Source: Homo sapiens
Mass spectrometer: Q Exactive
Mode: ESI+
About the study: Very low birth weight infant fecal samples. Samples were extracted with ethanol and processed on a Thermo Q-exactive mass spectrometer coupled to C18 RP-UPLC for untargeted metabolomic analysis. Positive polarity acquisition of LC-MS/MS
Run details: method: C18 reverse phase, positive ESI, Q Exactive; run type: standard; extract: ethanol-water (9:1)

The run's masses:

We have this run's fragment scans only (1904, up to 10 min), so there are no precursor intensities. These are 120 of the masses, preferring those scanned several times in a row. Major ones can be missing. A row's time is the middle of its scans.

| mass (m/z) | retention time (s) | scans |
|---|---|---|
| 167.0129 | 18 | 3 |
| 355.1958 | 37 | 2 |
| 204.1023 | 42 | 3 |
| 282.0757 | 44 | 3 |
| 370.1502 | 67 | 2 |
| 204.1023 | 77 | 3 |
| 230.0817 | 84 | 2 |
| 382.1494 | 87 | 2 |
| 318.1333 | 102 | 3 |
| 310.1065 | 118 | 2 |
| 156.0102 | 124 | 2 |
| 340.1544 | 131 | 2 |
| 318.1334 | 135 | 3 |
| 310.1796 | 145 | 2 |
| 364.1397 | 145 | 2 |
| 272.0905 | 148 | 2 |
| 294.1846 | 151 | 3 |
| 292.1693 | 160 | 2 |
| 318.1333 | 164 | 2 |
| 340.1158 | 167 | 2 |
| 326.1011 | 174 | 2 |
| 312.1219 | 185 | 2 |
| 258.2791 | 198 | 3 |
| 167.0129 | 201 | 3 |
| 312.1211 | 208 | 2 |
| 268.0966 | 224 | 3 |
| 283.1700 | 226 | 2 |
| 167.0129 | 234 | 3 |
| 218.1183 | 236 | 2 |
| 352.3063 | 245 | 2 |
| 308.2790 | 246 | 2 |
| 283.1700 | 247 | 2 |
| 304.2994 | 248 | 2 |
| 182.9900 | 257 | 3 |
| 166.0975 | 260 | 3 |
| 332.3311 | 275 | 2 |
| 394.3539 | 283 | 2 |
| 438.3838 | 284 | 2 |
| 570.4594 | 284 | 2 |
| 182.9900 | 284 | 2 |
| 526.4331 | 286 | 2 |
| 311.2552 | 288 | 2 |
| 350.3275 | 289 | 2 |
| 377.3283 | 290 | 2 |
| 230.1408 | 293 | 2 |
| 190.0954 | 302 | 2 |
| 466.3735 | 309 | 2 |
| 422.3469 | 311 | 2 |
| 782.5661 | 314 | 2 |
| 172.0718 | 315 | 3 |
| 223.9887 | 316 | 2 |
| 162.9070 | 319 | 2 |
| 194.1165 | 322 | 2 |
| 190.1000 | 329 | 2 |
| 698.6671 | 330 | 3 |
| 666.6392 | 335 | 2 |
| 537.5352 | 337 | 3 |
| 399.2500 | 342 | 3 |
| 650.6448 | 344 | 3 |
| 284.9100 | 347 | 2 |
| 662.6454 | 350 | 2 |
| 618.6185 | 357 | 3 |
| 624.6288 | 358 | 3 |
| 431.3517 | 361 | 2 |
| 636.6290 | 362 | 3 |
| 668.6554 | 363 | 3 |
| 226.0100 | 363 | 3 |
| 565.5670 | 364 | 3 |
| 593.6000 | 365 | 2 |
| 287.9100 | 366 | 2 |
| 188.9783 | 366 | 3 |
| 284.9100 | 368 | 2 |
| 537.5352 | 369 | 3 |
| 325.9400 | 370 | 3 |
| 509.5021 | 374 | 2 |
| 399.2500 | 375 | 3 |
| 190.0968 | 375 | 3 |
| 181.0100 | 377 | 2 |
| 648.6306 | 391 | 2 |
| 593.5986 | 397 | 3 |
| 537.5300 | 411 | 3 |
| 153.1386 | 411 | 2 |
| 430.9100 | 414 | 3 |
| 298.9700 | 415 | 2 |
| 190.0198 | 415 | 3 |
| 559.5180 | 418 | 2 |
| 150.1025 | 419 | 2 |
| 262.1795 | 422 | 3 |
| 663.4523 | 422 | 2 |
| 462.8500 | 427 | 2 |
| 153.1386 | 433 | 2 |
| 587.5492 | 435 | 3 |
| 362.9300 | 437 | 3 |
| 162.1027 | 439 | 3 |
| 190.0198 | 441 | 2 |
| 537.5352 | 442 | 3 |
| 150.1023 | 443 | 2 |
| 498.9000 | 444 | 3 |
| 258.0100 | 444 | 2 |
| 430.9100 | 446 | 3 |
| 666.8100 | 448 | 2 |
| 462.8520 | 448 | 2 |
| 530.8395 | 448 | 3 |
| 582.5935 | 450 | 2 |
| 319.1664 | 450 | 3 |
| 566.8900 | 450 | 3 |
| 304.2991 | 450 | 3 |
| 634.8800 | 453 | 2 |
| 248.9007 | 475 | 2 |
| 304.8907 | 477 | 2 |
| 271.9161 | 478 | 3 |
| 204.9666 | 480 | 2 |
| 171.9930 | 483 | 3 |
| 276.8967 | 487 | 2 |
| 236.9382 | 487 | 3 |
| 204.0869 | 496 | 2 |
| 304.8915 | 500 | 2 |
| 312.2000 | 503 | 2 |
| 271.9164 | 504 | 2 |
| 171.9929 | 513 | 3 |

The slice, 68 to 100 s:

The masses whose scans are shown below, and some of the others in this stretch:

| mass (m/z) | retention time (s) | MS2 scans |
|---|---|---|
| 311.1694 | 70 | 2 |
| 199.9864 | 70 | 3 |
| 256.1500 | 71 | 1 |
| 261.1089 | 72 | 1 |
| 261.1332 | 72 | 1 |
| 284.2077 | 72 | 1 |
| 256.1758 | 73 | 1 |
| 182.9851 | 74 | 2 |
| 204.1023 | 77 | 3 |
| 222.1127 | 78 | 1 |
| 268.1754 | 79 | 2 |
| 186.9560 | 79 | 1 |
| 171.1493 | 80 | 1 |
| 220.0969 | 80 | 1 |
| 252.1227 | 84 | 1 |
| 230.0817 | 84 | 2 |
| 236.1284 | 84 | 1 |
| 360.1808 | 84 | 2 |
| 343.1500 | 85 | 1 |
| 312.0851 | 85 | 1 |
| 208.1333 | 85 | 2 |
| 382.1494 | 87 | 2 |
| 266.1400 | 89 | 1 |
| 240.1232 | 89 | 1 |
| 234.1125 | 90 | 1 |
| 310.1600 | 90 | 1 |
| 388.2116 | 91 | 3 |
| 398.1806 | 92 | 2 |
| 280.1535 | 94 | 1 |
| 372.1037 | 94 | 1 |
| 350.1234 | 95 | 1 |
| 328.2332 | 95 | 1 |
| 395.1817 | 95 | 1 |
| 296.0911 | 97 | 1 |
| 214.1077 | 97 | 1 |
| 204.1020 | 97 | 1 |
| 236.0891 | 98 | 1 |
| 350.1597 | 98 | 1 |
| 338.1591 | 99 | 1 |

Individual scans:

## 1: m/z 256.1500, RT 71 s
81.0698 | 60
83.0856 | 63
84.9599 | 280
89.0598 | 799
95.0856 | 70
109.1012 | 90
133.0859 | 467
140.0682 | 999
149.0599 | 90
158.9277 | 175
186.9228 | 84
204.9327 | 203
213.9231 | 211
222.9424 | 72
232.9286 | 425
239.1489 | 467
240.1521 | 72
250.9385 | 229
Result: Best ion formula, uncertain: C11H23NNaO4+. This ion alone may not settle the call.
Peaks:
  81.0698 C6H9+
  83.0856 C6H11+
  89.0598 C4H9O2+
  95.0856 C7H11+
  109.1012 C8H13+
  133.0859 C6H13O3+
  140.0682 C5H11NNaO2+

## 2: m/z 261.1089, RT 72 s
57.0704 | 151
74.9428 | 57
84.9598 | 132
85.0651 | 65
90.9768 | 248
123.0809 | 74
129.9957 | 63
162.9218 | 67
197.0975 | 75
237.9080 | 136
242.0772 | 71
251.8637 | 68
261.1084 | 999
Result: Best ion formula, uncertain: C13H18NaO4+. A better scan would help confirm this.

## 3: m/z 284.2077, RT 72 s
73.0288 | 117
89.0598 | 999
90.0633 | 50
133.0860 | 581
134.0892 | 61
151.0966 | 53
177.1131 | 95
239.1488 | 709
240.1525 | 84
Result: Tentatively 3,6,9,12,15-Pentaoxaheptadecan-1-ol, CCOCCOCCOCCOCCOCCO (C12H26O6, [M+NH4]+). Class: Organooxygen compounds.
Peaks:
  73.0288 C3H5O2+
  89.0598 C4H9O2+
  133.0860 C6H13O3+
  151.0966 C6H15O4+
  239.1488 C10H23O6+ (C2H7N lost)
Structure candidates for C12H26O6 [M+NH4]+, most likely first:
  0.55 3,6,9,12,15-Pentaoxaheptadecan-1-ol, CCOCCOCCOCCOCCOCCO
  0.45 other

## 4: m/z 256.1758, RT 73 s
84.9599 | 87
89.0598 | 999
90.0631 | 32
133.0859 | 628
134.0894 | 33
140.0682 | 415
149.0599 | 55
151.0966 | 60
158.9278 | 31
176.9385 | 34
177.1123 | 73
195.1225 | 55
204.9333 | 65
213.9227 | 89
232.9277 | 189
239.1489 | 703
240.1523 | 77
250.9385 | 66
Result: Tentatively pentaethylene glycol, OCCOCCOCCOCCOCCO (C10H22O6, [M+NH4]+).
Peaks:
  89.0598 C4H9O2+
  133.0859 C6H13O3+
  151.0966 C6H15O4+
  177.1123 C8H17O4+
  195.1225 C8H19O5+ (C2H7NO lost)
  239.1489 C10H23O6+ (NH3 lost)
Structure candidates for C10H22O6 [M+NH4]+, most likely first:
  0.65 pentaethylene glycol, OCCOCCOCCOCCOCCO
  0.35 other

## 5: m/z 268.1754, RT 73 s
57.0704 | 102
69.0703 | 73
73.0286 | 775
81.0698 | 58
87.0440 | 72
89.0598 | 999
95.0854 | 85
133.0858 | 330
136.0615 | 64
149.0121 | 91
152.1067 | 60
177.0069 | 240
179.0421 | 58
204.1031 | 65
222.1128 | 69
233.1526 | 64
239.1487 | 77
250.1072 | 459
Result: Ion C11H26NO6+, likely [M+NH4]+ of C11H22O6; structure open.
Peaks:
  57.0704 C4H9+
  69.0703 C5H9+
  73.0286 C3H5O2+
  81.0698 C6H9+
  87.0440 C4H7O2+
  89.0598 C4H9O2+
  95.0854 C7H11+
  133.0858 C6H13O3+
  152.1067 C9H14NO+
  239.1487 C10H23O6+ (CH3N lost)
Structure candidates for C11H22O6 [M+NH4]+, most likely first:
  0.14 3-[2-[2-[2-(2-hydroxyethoxy)ethoxy]ethoxy]ethoxy]propanal, O=CCCOCCOCCOCCOCCO
  0.09 CCOCCOCCOCCOCCOC=O (in silico)
  0.06 2-[2-[2-[2-(oxiran-2-ylmethoxy)ethoxy]ethoxy]ethoxy]ethanol, OCCOCCOCCOCCOCC1CO1
  0.71 other

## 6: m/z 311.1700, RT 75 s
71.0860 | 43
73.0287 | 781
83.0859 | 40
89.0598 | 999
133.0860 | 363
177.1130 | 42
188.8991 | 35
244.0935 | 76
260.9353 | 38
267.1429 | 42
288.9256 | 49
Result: Tentatively O=COCCOCCOCCOCCOCCOCCO or a related isomer (C13H26O8, [M+H]+). Class: Carboxylic acids and derivatives.
Peaks:
  71.0860 C5H11+
  73.0287 C3H5O2+
  89.0598 C4H9O2+
  133.0860 C6H13O3+
  177.1130 C8H17O4+
  267.1429 C11H23O7+ (C2H4O lost)
Structure candidates for C13H26O8 [M+H]+, most likely first:
  0.41 O=COCCOCCOCCOCCOCCOCCO
  0.03 O=C(O)CCOCCOCCOCCOCCOCCO
  0.56 other

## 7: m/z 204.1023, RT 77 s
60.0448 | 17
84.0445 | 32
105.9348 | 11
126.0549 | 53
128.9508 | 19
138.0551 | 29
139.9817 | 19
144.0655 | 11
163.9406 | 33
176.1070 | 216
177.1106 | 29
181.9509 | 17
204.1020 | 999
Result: Composition C12H14NO2+; not identified further. A better scan would help confirm this.
Peaks:
  60.0448 C2H6NO+
  84.0445 C4H6NO+
  126.0549 C6H8NO2+ (C6H6 lost)
  138.0551 C7H8NO2+ (C5H6 lost)
  176.1070 C11H14NO+ (CO lost)
  204.1020 C12H14NO2+ (precursor)

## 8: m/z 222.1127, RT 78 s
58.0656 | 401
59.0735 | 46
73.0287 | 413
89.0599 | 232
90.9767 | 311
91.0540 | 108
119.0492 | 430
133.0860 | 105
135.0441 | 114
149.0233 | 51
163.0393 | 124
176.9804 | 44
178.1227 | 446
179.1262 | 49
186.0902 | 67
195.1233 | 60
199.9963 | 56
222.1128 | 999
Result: Best ion formula, uncertain: C12H16NO3+.
Peaks:
  58.0656 C3H8N+
  73.0287 C3H5O2+
  91.0540 C7H7+
  119.0492 C8H7O+
  135.0441 C8H7O2+ (C4H9NO lost)
  149.0233 C8H5O3+ (C4H11N lost)
  163.0393 C9H7O3+ (C3H9N lost)
  178.1227 C11H16NO+ (CO2 lost)
  186.0902 C12H12NO+ (2 H2O lost)
  222.1128 C12H16NO3+ (precursor)

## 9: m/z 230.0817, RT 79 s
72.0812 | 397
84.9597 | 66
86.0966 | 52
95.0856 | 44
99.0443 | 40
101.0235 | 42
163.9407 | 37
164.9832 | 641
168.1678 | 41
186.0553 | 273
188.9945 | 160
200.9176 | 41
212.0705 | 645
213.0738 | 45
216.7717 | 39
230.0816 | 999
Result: Best ion formula, uncertain: C13H12NO3+.

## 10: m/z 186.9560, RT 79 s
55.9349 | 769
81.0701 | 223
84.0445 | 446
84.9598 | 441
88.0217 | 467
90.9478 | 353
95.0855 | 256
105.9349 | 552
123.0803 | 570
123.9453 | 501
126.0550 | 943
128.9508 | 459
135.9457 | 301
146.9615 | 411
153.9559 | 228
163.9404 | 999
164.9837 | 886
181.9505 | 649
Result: Likely inorganic or metal-containing ion.

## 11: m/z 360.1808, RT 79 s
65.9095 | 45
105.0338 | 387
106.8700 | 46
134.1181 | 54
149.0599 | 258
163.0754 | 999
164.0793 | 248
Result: Tentatively Di(propylene glycol) dibenzoate, CC(COCC(C)OC(=O)c1ccccc1)OC(=O)c1ccccc1 (C20H22O5, [M+NH4]+).
Peaks:
  105.0338 C7H5O+
  149.0599 C9H9O2+
  163.0754 C10H11O2+
Structure candidates for C20H22O5 [M+NH4]+, most likely first:
  0.61 Di(propylene glycol) dibenzoate, CC(COCC(C)OC(=O)c1ccccc1)OC(=O)c1ccccc1
  0.14 2-(2-benzoyloxypropoxy)propyl benzoate, CC(COC(=O)c1ccccc1)OCC(C)OC(=O)c1ccccc1
  0.06 2-(1-benzoyloxypropan-2-yloxy)propyl benzoate, CC(COC(=O)c1ccccc1)OC(C)COC(=O)c1ccccc1
  0.04 3-(3-benzoyloxypropoxy)propyl benzoate, O=C(OCCCOCCCOC(=O)c1ccccc1)c1ccccc1
  0.15 other

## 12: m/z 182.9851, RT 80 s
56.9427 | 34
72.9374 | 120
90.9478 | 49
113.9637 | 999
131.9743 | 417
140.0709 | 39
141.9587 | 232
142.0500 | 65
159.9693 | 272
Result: Likely inorganic or metal-containing ion.

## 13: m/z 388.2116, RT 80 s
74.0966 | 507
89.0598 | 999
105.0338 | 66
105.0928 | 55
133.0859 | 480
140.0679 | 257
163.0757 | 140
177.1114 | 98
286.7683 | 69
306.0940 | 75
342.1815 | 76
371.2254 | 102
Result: Best ion formula, uncertain: C22H30NO5+.
Peaks:
  74.0966 C4H12N+
  105.0338 C7H5O+
  163.0757 C10H11O2+

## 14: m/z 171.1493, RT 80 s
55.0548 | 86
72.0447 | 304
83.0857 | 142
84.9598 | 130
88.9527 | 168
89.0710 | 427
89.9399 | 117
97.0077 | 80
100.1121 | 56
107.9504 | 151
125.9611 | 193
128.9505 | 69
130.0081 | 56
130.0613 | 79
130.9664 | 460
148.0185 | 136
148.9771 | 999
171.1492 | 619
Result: Best ion formula, uncertain: C9H19N2O+. Some main peaks are unassigned, so the spectrum may be mixed.

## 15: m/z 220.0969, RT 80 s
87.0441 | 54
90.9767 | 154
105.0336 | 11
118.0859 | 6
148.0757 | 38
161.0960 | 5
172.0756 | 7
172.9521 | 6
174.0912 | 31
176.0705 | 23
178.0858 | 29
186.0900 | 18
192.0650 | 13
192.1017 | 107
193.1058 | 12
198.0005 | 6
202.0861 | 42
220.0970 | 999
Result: Best ion formula, uncertain: C12H14NO3+.
Peaks:
  87.0441 C4H7O2+
  105.0336 C7H5O+
  148.0757 C9H10NO+ (C3H4O2 lost)
  172.0756 C11H10NO+ (CH4O2 lost)
  174.0912 C11H12NO+ (CH2O2 lost)
  176.0705 C10H10NO2+ (C2H4O lost)
  178.0858 C10H12NO2+ (C2H2O lost)
  192.0650 C10H10NO3+ (C2H4 lost)
  192.1017 C11H14NO2+ (CO lost)
  202.0861 C12H12NO2+ (H2O lost)
  220.0970 C12H14NO3+ (precursor)

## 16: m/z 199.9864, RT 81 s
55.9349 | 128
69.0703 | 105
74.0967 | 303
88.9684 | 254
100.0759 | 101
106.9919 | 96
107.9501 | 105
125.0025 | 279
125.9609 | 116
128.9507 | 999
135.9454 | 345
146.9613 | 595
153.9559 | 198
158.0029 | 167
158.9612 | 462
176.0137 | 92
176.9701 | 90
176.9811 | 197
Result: Likely inorganic or metal-containing ion.

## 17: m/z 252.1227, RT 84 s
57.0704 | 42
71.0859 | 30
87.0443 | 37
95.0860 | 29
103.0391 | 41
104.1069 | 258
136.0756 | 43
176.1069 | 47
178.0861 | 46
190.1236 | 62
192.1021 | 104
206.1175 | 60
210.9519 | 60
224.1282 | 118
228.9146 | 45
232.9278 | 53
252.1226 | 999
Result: Ion C13H18NO4+, likely [M+H]+ of C13H17NO4; structure open.
Peaks:
  57.0704 C4H9+
  71.0859 C5H11+
  87.0443 C4H7O2+
  95.0860 C7H11+
  103.0391 C4H7O3+
  104.1069 C5H14NO+
  136.0756 C8H10NO+
  176.1069 C11H14NO+ (C2H4O3 lost)
  178.0861 C10H12NO2+ (C3H6O2 lost)
  190.1236 C12H16NO+ (CH2O3 lost)
  192.1021 C11H14NO2+ (C2H4O2 lost)
  206.1175 C12H16NO2+ (CH2O2 lost)
  224.1282 C12H18NO3+ (CO lost)
  252.1226 C13H18NO4+ (precursor)

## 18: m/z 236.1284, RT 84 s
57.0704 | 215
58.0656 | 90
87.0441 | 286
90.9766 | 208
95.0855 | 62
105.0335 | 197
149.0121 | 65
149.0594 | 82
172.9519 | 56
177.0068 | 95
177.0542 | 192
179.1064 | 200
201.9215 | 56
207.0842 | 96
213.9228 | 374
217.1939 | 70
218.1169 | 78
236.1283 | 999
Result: Ion C13H18NO3+, likely [M+H]+ of C13H17NO3; structure open. A better scan would help confirm this.
Peaks:
  57.0704 C4H9+
  58.0656 C3H8N+
  87.0441 C4H7O2+
  95.0855 C7H11+
  105.0335 C7H5O+
  149.0594 C9H9O2+ (C4H9NO lost)
  177.0542 C10H9O3+ (C3H9N lost)
  179.1064 C11H15O2+ (C2H3NO lost)
  218.1169 C13H16NO2+ (H2O lost)
  236.1283 C13H18NO3+ (precursor)

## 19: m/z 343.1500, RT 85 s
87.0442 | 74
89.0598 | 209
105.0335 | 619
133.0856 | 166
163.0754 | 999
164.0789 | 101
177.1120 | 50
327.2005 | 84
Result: By mass alone: 89.0598 C4H9O2+, 87.0442 C4H7O2+. Commonly read as 89.0598 (polyethylene glycol unit), though other structures fit. Formula candidates: C15H23N2O7+, score 0.47.

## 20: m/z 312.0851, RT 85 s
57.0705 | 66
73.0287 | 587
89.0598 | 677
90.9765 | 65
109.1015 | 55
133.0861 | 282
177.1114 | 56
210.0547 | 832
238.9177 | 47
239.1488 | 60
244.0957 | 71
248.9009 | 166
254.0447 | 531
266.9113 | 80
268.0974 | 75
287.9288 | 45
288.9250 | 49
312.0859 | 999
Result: By mass alone: 109.1015 C8H13+, 89.0598 C4H9O2+, 73.0287 C3H5O2+, 57.0705 C4H9+. Commonly read as 89.0598 (polyethylene glycol unit), though other structures fit. Formula candidates: C17H14NO5+, score 0.18.

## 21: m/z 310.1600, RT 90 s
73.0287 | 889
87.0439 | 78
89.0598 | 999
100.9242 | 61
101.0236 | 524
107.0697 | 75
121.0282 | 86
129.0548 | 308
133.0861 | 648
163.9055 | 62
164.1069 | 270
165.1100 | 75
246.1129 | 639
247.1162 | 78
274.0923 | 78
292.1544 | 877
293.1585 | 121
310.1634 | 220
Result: By mass alone: 107.0697 C4H11O3+, 101.0236 C4H5O3+, 89.0598 C4H9O2+, 87.0439 C4H7O2+, 73.0287 C3H5O2+. Commonly read as 89.0598 (polyethylene glycol unit), though other structures fit.

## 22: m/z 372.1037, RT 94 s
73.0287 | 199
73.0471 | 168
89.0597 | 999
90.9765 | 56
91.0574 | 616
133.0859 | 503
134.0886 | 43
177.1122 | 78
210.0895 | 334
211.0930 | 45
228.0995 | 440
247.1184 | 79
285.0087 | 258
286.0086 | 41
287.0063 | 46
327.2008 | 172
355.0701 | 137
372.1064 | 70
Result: Ion C17H19NNaO7+, likely [M+Na]+ of C17H19NO7; structure open. This ion alone may not settle the call.
Peaks:
  73.0287 C3H5O2+
  89.0597 C4H9O2+
  133.0859 C6H13O3+
  210.0895 C12H13NNaO+
  228.0995 C12H15NNaO2+
  372.1064 C17H19NNaO7+ (precursor)

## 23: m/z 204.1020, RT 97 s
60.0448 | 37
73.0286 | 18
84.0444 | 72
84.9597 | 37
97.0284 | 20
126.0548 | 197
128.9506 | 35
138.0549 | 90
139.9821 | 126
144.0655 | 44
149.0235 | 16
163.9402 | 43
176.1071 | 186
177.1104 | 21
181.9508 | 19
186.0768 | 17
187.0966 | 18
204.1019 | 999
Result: Best ion formula, uncertain: C12H14NO2+. A better scan would help confirm this.
Peaks:
  60.0448 C2H6NO+
  73.0286 C3H5O2+
  84.0444 C4H6NO+
  97.0284 C5H5O2+
  126.0548 C6H8NO2+ (C6H6 lost)
  138.0549 C7H8NO2+ (C5H6 lost)
  176.1071 C11H14NO+ (CO lost)
  204.1019 C12H14NO2+ (precursor)

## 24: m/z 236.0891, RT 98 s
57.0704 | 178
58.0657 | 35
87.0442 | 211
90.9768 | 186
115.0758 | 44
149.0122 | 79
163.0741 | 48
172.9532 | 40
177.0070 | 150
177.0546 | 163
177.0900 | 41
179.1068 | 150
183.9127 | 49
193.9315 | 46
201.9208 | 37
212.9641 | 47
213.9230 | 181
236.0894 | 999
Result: Composition C10H15NNaO4+; not identified further. This ion alone may not settle the call.

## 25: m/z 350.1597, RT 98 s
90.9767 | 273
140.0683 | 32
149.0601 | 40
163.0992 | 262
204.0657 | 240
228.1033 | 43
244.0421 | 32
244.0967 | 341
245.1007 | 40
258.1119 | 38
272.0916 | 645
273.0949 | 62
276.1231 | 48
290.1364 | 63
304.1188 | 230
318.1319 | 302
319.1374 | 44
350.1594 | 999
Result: Ion C18H24NO6+, likely [M+H]+ of C18H23NO6; structure open.
Peaks:
  149.0601 C9H9O2+
  163.0992 C10H13NO+•
  204.0657 C11H10NO3+
  228.1033 C14H14NO2+
  244.0967 C14H14NO3+
  258.1119 C15H16NO3+ (C3H8O3 lost)
  272.0916 C15H14NO4+
  276.1231 C15H18NO4+ (C3H6O2 lost)
  304.1188 C16H18NO5+ (C2H6O lost)
  318.1319 C17H20NO5+ (CH4O lost)
  350.1594 C18H24NO6+ (precursor)
Structure candidates for C18H23NO6 [M+H]+, most likely first:
  0.29 CCOC(=O)C1(C#N)C(c2ccccc2)C(OC)(OC)C1(OC)OC
  0.71 other

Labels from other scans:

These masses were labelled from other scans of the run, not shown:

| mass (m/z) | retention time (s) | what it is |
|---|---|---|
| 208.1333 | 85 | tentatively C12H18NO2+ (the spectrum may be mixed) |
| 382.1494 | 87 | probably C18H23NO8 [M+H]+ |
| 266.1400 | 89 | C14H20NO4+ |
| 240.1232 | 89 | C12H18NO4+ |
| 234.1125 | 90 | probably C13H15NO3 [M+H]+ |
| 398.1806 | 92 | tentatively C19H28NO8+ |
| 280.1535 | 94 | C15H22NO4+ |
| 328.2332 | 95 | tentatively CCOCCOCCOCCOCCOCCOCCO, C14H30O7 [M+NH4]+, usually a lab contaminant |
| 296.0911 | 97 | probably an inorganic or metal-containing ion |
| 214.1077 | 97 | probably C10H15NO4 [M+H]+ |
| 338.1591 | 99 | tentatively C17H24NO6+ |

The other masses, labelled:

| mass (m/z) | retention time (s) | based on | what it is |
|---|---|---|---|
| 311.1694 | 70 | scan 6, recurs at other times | tentatively O=COCCOCCOCCOCCOCCOCCO or an isomer, C13H26O8 [M+H]+, usually a lab contaminant (perhaps background, or a peak's tail) |
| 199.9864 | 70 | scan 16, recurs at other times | probably an inorganic or metal-containing ion (perhaps background, or a peak's tail) |
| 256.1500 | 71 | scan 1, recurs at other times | tentatively C11H23NNaO4+ (perhaps background, or a peak's tail) |
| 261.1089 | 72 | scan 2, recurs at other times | tentatively C13H18NaO4+ (perhaps background, or a peak's tail) |
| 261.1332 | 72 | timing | probably [M+Na]+ of the molecule that gives 256.1758 (tentatively pentaethylene glycol), usually a lab contaminant |
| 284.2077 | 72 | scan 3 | tentatively 3,6,9,12,15-Pentaoxaheptadecan-1-ol, C12H26O6 [M+NH4]+, usually a lab contaminant |
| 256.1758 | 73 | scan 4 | tentatively pentaethylene glycol, C10H22O6 [M+NH4]+, usually a lab contaminant |
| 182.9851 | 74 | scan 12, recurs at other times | probably an inorganic or metal-containing ion (perhaps background, or a peak's tail) |
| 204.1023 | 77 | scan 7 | probably C12H14NO2+ |
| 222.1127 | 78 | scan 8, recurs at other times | tentatively C12H16NO3+ (perhaps background, or a peak's tail) |
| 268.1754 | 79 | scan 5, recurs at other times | probably C11H22O6 [M+NH4]+ (perhaps background, or a peak's tail) |
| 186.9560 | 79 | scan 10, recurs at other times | probably an inorganic or metal-containing ion (perhaps background, or a peak's tail) |
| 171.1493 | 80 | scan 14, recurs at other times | tentatively C9H19N2O+ (the spectrum may be mixed) (perhaps background, or a peak's tail) |
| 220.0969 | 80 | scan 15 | tentatively C12H14NO3+ |
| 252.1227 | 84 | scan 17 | probably C13H17NO4 [M+H]+ |
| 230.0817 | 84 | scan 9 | tentatively C13H12NO3+ |
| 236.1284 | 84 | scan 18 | probably C13H17NO3 [M+H]+ |
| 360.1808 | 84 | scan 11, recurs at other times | tentatively Di(propylene glycol) dibenzoate, C20H22O5 [M+NH4]+, usually a lab contaminant (perhaps background, or a peak's tail) |
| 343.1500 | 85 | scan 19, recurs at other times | unknown (perhaps background, or a peak's tail) |
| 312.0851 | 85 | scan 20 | unknown |
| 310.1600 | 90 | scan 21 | unknown |
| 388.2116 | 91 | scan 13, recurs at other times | tentatively C22H30NO5+ (perhaps background, or a peak's tail) |
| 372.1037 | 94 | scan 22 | probably C17H19NO7 [M+Na]+ |
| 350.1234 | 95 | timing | probably [M+H]+ of the molecule that gives 372.1037 (C17H19NO7) |
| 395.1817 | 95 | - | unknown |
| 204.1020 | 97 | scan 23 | tentatively C12H14NO2+ |
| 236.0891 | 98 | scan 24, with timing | probably [M+Na]+ of the molecule that gives 214.1077 (C10H15NO4) |
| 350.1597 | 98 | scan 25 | probably C18H23NO6 [M+H]+ |

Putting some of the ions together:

- At 73 s, 2 masses probably come from one molecule, tentatively pentaethylene glycol (C10H22O6), usually a lab contaminant: 256.1758 [M+NH4]+ and 261.1332 [M+Na]+.
- At 94 s, 2 masses probably come from one molecule, C17H19NO7: 372.1037 [M+Na]+ and 350.1234 [M+H]+.
- At 97 s, 2 masses probably come from one molecule, C10H15NO4: 214.1077 [M+H]+ and 236.0891 [M+Na]+.